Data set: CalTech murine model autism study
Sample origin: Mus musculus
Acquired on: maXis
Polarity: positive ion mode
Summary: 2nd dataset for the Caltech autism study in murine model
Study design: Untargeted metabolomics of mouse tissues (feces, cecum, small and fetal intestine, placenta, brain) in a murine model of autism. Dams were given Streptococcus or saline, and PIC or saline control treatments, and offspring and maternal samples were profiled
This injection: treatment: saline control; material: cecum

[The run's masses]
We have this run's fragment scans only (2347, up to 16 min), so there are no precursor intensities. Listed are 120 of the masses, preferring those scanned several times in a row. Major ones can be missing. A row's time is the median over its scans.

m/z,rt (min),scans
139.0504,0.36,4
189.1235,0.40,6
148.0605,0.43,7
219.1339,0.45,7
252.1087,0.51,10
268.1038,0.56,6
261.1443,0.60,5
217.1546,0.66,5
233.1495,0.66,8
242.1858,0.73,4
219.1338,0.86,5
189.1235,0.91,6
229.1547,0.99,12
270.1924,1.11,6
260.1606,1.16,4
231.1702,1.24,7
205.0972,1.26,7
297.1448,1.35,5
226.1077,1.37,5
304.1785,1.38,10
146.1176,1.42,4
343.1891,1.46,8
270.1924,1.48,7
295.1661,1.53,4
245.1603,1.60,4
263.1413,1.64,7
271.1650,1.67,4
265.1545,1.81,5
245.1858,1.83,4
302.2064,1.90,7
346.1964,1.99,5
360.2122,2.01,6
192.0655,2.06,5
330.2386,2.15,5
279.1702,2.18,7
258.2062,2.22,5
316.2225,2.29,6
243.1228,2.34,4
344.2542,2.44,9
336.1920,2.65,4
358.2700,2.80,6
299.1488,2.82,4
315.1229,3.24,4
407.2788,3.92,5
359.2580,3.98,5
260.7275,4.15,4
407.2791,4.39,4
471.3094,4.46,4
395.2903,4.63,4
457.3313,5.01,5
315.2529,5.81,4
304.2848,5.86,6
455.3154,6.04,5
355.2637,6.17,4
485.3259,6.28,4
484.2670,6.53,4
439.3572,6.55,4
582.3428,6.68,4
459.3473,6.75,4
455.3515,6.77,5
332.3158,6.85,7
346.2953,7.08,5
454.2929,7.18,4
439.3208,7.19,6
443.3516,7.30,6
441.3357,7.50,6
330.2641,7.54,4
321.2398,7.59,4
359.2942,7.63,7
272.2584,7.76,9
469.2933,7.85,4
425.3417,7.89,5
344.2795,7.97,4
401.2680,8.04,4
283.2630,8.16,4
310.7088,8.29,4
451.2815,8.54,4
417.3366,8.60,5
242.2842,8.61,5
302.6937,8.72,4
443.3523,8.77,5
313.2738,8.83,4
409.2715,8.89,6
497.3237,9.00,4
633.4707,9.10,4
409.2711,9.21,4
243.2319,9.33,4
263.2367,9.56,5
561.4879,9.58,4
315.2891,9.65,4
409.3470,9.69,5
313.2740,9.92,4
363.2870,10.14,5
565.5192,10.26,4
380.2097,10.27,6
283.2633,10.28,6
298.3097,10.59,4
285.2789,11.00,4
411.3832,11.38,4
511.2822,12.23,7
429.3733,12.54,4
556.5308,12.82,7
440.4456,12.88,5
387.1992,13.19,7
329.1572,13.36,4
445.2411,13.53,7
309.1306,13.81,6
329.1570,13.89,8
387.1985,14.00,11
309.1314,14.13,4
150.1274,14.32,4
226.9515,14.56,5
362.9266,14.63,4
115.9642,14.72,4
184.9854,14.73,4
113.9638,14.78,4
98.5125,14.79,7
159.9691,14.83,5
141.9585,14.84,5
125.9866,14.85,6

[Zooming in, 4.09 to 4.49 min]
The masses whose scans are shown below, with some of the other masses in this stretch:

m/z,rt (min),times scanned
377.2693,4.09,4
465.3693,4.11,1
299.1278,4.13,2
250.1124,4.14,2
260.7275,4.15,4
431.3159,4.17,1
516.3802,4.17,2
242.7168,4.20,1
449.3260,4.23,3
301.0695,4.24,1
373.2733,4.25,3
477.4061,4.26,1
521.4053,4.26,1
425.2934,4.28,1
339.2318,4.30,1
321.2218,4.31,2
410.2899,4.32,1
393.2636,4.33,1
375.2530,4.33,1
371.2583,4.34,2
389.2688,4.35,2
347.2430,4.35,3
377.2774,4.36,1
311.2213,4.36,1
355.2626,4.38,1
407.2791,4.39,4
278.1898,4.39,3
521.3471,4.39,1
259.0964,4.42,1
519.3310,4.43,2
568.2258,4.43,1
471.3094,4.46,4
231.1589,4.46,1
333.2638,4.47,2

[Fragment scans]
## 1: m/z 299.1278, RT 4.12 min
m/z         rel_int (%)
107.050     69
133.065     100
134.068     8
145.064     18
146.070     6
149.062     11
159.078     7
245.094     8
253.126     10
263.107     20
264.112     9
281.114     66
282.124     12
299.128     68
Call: [M+H]+ of C18H18O4; a weak lead is Enterolactone, O=C1OCC(Cc2cccc(O)c2)C1Cc1cccc(O)c1 or something close to it. This scan alone may not settle the call.
Peaks: 107.050 C7H7O+ (C11H12O3 lost); 133.065 C9H9O+ (C9H10O3 lost); 145.064 C10H9O+ (C8H10O3 lost); 263.107 C18H15O2+ (2 H2O lost); 282.124 C18H18O3+•; 299.128 precursor
Ranked candidates for C18H18O4 [M+H]+: Enterolactone, O=C1OCC(Cc2cccc(O)c2)C1Cc1cccc(O)c1, p=0.31; 3,4-bis[(4-hydroxyphenyl)methyl]oxolan-2-one, O=C1OCC(Cc2ccc(O)cc2)C1Cc1ccc(O)cc1, p=0.03; other, p=0.66

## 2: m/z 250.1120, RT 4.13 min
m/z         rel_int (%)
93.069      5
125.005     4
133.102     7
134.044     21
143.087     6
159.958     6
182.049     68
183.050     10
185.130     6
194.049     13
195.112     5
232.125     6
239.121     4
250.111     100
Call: Ion C11H16N5S+, likely [M+H]+ of C11H15N5S; structure open. Likely class: Imidazopyrimidines. This scan alone may not settle the call.
Peaks: 93.069 C7H9+ (C4H7N5S lost); 182.049 C6H8N5S+ (C5H8 lost); 194.049 C7H8N5S+ (C4H8 lost); 250.111 precursor
Ranked candidates for C11H15N5S [M+H]+: N-(3-methylbut-2-enyl)-2-methylsulfanyl-7H-purin-6-amine, CSc1nc(NCC=C(C)C)c2[nH]cnc2n1, p=0.31; other, p=0.69

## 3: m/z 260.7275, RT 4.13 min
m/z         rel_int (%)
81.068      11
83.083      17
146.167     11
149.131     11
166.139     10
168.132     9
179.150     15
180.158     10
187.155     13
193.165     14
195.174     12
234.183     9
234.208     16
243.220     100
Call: No formula scored well. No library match.

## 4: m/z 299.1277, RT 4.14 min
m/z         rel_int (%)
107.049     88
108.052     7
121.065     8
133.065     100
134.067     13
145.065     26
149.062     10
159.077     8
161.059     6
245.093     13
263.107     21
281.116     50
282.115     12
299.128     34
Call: [M+H]+ of C18H18O4. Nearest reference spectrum Enterolactone, O=C1OCC(Cc2cccc(O)c2)C1Cc1cccc(O)c1; the fit is partial, so an isomer is as likely.
Peaks: 107.049 C7H7O+ (C11H12O3 lost); 133.065 C9H9O+ (C9H10O3 lost); 145.065 C10H9O+ (C8H10O3 lost); 161.059 C10H9O2+ (C8H10O2 lost); 263.107 C18H15O2+ (2 H2O lost); 281.116 C18H17O3+ (H2O lost); 299.128 precursor

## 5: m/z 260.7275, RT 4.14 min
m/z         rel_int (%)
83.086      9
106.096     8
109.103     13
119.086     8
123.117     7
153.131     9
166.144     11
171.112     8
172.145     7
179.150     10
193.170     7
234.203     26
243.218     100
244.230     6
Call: No formula scored well. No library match.

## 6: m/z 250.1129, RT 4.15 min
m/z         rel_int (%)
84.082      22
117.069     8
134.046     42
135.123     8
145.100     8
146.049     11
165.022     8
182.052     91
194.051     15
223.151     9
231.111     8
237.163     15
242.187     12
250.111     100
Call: Mass differences fit C4H8 to 194.051, C5H8 to 182.052. No formula scored well. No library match.

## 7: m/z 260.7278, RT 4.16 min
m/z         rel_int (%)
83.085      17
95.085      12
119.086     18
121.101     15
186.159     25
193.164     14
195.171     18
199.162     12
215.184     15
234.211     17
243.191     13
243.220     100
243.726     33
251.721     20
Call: No formula scored well. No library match.

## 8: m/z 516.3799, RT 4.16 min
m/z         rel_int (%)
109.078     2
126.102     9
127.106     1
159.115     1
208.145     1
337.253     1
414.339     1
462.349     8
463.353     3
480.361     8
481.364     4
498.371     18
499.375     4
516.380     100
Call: Mass differences fit 3 H2O to 462.349. Small ions: 126.102 C6H12N3+. No formula scored well. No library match.

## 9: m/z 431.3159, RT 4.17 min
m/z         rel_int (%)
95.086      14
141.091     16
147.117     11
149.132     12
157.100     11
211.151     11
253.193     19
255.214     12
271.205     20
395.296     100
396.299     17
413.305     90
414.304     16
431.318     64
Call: Mass differences fit H2O to 413.305, 2 H2O to 395.296. Candidate ion formulas, none certain: C27H43O4+ 0.95. Assuming C27H43O4+: peaks explained: 413.305 C27H41O3+, 395.296 C27H39O2+, 271.205 C19H27O+, 157.100 C12H13+, 149.132 C11H17+, 147.117 C11H15+, 141.091 C8H13O2+, 95.086 C7H11+. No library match.

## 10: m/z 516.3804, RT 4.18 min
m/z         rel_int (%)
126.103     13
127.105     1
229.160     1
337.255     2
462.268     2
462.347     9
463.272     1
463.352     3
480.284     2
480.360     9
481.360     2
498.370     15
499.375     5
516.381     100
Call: Ion C30H50N3O4+, likely [M+H]+ of C30H49N3O4; structure open. Likely class: Steroids and steroid derivatives.
Peaks: 126.103 C6H12N3+; 462.347 C30H44N3O+ (3 H2O lost); 480.360 C30H46N3O2+ (2 H2O lost); 498.370 C30H48N3O3+ (H2O lost); 516.381 precursor
Ranked candidates for C30H49N3O4 [M+H]+: CC(CCC(=O)O)C1CCC2C3C(O)CC4CC(N(C)CCc5c[nH]cn5)CCC4(C)C3CC(O)C12C, p=0.08; CC(CCC(=O)NCCCn1ccnc1)C1CCC2C3C(O)CC4CC(O)CCC4(C)C3CC(O)C12C (in silico), p=0.08; other, p=0.84

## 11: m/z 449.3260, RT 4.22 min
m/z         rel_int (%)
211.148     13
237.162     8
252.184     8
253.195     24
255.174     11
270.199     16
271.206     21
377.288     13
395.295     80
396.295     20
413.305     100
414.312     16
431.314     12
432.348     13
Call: Composition C27H45O5+; not identified further. Likely class: Steroids and steroid derivatives.
Peaks: 211.148 C16H19+; 270.199 C19H26O+•; 271.206 C19H27O+ (C8H18O4 lost); 395.295 C27H39O2+ (3 H2O lost); 413.305 C27H41O3+ (2 H2O lost); 414.312 C27H42O3+•; 431.314 C27H43O4+ (H2O lost)
Ranked candidates for C27H46O6 [M+H-H2O]+: CC(CCCC(C)C1C(O)CC2C3C(O)CC4CC(O)CCC4(C)C3CC(O)C21C)C(=O)O, p=0.10; other, p=0.90

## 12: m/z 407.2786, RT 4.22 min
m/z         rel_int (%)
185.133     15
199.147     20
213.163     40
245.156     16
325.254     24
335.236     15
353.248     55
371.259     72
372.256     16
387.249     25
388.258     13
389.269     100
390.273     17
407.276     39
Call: Likely 3-alpha-7-beta-12-keto, CC(CCC(=O)O)C1CCC2C3C(O)CC4CC(O)CCC4(C)C3CC(=O)C12C or a close isomer (C24H38O5, [M+H]+). Likely class: Steroids and steroid derivatives.
Peaks: 185.133 C14H17+; 199.147 C15H19+; 213.163 C16H21+ (C8H18O5 lost); 325.254 C23H33O+; 335.236 C24H31O+; 353.248 C24H33O2+ (3 H2O lost); 371.259 C24H35O3+ (2 H2O lost); 389.269 C24H37O4+ (H2O lost); 407.276 precursor
Ranked candidates for C24H38O5 [M+H]+: 3-alpha-7-beta-12-keto, CC(CCC(=O)O)C1CCC2C3C(O)CC4CC(O)CCC4(C)C3CC(=O)C12C, p=0.27; 3alpha,12beta-Dihydroxy-11-oxo-5beta-cholan-24-oic Acid, CC(CCC(=O)O)C1CCC2C3CCC4CC(O)CCC4(C)C3C(=O)C(O)C12C, p=0.05; CC(CCC(=O)O)C1CC(=O)C2C3CCC4CC(O)CCC4(C)C3CC(O)C12C, p=0.04; other, p=0.64

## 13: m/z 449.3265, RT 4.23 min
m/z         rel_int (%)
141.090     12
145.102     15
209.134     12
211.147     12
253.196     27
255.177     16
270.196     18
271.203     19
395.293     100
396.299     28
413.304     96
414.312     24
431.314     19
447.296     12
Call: Composition C27H45O5+; not identified further. Likely class: Steroids and steroid derivatives.
Peaks: 141.090 C8H13O2+; 145.102 C11H13+; 395.293 C27H39O2+ (3 H2O lost); 413.304 C27H41O3+ (2 H2O lost); 414.312 C27H42O3+•
Ranked candidates for C27H46O6 [M+H-H2O]+: CC(CCCC(C)C1C(O)CC2C3C(O)CC4CC(O)CCC4(C)C3CC(O)C21C)C(=O)O, p=0.10; other, p=0.90

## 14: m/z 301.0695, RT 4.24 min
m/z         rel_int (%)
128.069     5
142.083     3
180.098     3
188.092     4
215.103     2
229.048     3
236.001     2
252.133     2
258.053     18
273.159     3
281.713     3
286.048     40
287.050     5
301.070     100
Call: Tentative composition C16H13O6+.
Peaks: 258.053 C14H10O5+•; 286.048 C15H10O6+•; 301.070 precursor

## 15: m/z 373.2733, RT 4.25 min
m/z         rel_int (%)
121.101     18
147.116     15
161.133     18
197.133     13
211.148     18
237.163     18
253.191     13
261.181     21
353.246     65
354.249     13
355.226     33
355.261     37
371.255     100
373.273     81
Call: Composition C24H37O3+; not identified further.

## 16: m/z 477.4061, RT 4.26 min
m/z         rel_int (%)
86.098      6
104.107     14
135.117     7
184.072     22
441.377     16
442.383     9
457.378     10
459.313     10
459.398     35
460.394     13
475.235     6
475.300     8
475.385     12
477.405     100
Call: Small ions: 135.117 C10H15+, 104.107 C5H14NO+. No formula scored well. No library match.

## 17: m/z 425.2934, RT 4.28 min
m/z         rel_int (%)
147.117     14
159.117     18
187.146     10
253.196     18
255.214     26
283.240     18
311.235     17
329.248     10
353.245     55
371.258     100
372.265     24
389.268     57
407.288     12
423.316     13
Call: Small ions: 159.117 C12H15+, 147.117 C11H15+. No formula scored well. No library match.

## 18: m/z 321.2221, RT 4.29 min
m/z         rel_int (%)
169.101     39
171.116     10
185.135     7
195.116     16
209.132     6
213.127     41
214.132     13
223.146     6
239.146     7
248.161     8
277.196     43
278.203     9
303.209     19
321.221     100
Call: Tentative composition C23H29O+. Possibly formed in the source.
Peaks: 169.101 C13H13+ (C10H16O lost); 171.116 C13H15+ (C10H14O lost); 195.116 C15H15+ (C8H14O lost); 209.132 C16H17+ (C7H12O lost); 213.127 C15H17O+ (C8H12 lost); 277.196 C21H25+ (C2H4O lost); 278.203 C21H26+•; 321.221 precursor

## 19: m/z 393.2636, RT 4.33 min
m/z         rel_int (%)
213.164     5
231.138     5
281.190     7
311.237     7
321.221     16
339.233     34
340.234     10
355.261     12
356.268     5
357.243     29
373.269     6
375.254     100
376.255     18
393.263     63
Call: Ion C23H37O5+, likely [M+H]+ of C23H36O5; structure open. Likely class: Steroids and steroid derivatives.
Peaks: 213.164 C16H21+ (C7H16O5 lost); 231.138 C15H19O2+ (C8H18O3 lost); 281.190 C20H25O+; 311.237 C22H31O+; 321.221 C23H29O+; 357.243 C23H33O3+ (2 H2O lost); 375.254 C23H35O4+ (H2O lost); 393.263 precursor
Ranked candidates for C23H36O5 [M+H]+: 20,22-dihydrodigoxigenin, CC12CCC(O)CC1CCC1C2CC(O)C2(C)C(C3COC(=O)C3)CCC12O, p=0.07; CC(CC(=O)O)C1CCC2C3C(=O)CC4CC(O)CCC4(C)C3CC(O)C12C, p=0.06; other, p=0.87

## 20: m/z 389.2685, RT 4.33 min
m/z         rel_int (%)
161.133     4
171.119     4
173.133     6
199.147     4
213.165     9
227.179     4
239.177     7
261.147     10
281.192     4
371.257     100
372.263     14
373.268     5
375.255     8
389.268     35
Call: Ion C24H37O4+, likely [M+H]+ of C24H36O4; structure open.
Peaks: 173.133 C13H17+; 199.147 C15H19+ (C9H18O4 lost); 213.165 C16H21+ (C8H16O4 lost); 227.179 C17H23+ (C7H14O4 lost); 371.257 C24H35O3+ (H2O lost); 389.268 precursor

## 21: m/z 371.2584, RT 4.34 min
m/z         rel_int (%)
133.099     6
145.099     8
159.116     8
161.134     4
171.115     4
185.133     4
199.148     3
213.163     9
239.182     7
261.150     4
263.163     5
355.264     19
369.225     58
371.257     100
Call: Composition C24H35O3+; not identified further. This scan alone may not settle the call.

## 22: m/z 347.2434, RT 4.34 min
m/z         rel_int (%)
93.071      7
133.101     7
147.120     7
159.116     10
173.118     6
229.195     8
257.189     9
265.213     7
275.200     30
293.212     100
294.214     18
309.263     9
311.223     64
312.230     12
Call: Ion C18H35O6+, likely [M+H]+ of C18H34O6; structure open. Likely class: Fatty Acyls.
Peaks: 133.101 C10H13+; 159.116 C12H15+; 173.118 C9H17O3+ (C9H18O3 lost); 229.195 C17H25+; 275.200 C18H27O2+; 293.212 C18H29O3+ (3 H2O lost)
Ranked candidates for C18H34O6 [M+H]+: Phloionic acid, O=C(O)CCCCCCCC(O)C(O)CCCCCCCC(=O)O, p=0.46; 13-(2,3-dihydroxycyclopentyl)-6,7-dihydroxytridecanoic acid, O=C(O)CCCCC(O)C(O)CCCCCCC1CCC(O)C1O, p=0.03; other, p=0.51

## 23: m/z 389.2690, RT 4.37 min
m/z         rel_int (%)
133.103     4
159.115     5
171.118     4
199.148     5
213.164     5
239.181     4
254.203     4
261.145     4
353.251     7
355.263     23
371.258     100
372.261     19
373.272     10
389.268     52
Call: Composition C24H37O4+; not identified further. Likely class: Steroids and steroid derivatives.
Peaks: 199.148 C15H19+ (C9H18O4 lost); 213.164 C16H21+ (C8H16O4 lost); 371.258 C24H35O3+ (H2O lost); 389.268 precursor

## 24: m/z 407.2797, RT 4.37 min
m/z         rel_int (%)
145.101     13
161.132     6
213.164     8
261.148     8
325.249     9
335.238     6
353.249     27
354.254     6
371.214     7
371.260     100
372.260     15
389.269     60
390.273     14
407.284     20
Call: Composition C24H39O5+; not identified further.

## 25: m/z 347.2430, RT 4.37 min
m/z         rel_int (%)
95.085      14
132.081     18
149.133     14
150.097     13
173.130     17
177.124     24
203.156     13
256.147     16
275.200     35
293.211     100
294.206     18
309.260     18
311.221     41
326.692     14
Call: Ion C18H35O6+, likely [M+H]+ of C18H34O6; structure open.

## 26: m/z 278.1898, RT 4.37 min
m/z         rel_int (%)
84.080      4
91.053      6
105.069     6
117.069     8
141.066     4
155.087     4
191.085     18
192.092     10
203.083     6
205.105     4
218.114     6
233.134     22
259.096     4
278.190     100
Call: Composition C20H24N+; not identified further.

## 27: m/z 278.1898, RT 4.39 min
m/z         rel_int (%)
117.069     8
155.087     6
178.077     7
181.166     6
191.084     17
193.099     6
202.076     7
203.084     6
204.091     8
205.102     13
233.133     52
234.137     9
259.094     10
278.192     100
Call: Composition C20H24N+; not identified further.

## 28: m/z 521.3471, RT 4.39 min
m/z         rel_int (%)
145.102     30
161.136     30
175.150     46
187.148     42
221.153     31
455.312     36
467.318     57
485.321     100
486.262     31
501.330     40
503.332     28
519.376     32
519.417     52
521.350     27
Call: Composition C30H49O7+; not identified further.

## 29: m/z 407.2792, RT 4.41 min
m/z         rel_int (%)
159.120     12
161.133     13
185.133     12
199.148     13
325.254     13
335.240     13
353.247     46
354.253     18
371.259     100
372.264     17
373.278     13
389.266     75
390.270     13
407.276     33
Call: Ion C24H39O5+, likely [M+H]+ of C24H38O5; structure open. This scan alone may not settle the call.
Peaks: 161.133 C12H17+; 185.133 C14H17+; 199.148 C15H19+; 353.247 C24H33O2+ (3 H2O lost); 371.259 C24H35O3+ (2 H2O lost); 407.276 precursor

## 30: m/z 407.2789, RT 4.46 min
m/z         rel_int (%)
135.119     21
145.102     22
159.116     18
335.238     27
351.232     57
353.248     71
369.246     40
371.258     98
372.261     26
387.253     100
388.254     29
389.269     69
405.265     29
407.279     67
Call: Composition C24H39O5+; not identified further.

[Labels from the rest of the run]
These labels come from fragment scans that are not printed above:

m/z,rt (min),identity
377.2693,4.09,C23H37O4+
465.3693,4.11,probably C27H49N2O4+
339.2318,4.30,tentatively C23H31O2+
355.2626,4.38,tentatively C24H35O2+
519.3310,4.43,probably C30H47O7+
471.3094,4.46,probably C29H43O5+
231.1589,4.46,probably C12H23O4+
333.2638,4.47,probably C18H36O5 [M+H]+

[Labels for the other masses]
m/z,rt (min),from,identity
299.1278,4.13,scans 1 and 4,"tentatively Enterolactone or an isomer, C18H18O4 [M+H]+"
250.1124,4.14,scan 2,probably C11H15N5S [M+H]+
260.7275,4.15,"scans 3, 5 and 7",not assigned
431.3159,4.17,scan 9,not assigned
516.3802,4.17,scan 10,probably C30H49N3O4 [M+H]+
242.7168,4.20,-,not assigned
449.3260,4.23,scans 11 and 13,C27H45O5+
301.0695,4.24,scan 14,tentatively C16H13O6+
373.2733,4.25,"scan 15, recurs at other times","probably C24H37O3+ (perhaps background, or a peak's tail)"
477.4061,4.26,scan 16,not assigned
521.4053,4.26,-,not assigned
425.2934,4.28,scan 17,not assigned
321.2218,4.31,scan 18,tentatively C23H29O+
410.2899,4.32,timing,probably [M+NH4]+ of the molecule that gives 393.2636 (C23H36O5)
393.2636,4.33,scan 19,probably C23H36O5 [M+H]+
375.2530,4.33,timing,probably [M+H-H2O]+ of the molecule that gives 393.2636 (C23H36O5)
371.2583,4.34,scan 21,probably C24H35O3+
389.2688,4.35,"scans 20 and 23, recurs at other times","probably C24H36O4 [M+H]+ (perhaps background, or a peak's tail)"
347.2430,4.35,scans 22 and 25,probably C18H34O6 [M+H]+
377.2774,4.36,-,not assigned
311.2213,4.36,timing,probably [M+H-2H2O]+ of the molecule that gives 347.2430 (C18H34O6)
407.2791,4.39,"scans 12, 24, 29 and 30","likely 3-alpha-7-beta-12-keto or an isomer, C24H38O5 [M+H]+"
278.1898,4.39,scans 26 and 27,probably C20H24N+
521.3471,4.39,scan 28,probably C30H49O7+
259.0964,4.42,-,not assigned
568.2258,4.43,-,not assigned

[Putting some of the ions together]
- At 4.33 min, 3 masses probably come from one molecule, C23H36O5: 393.2636 [M+H]+, 410.2899 [M+NH4]+ and 375.2530 [M+H-H2O]+.
- At 4.35 min, 2 masses probably come from one molecule, C18H34O6: 347.2430 [M+H]+ and 311.2213 [M+H-2H2O]+.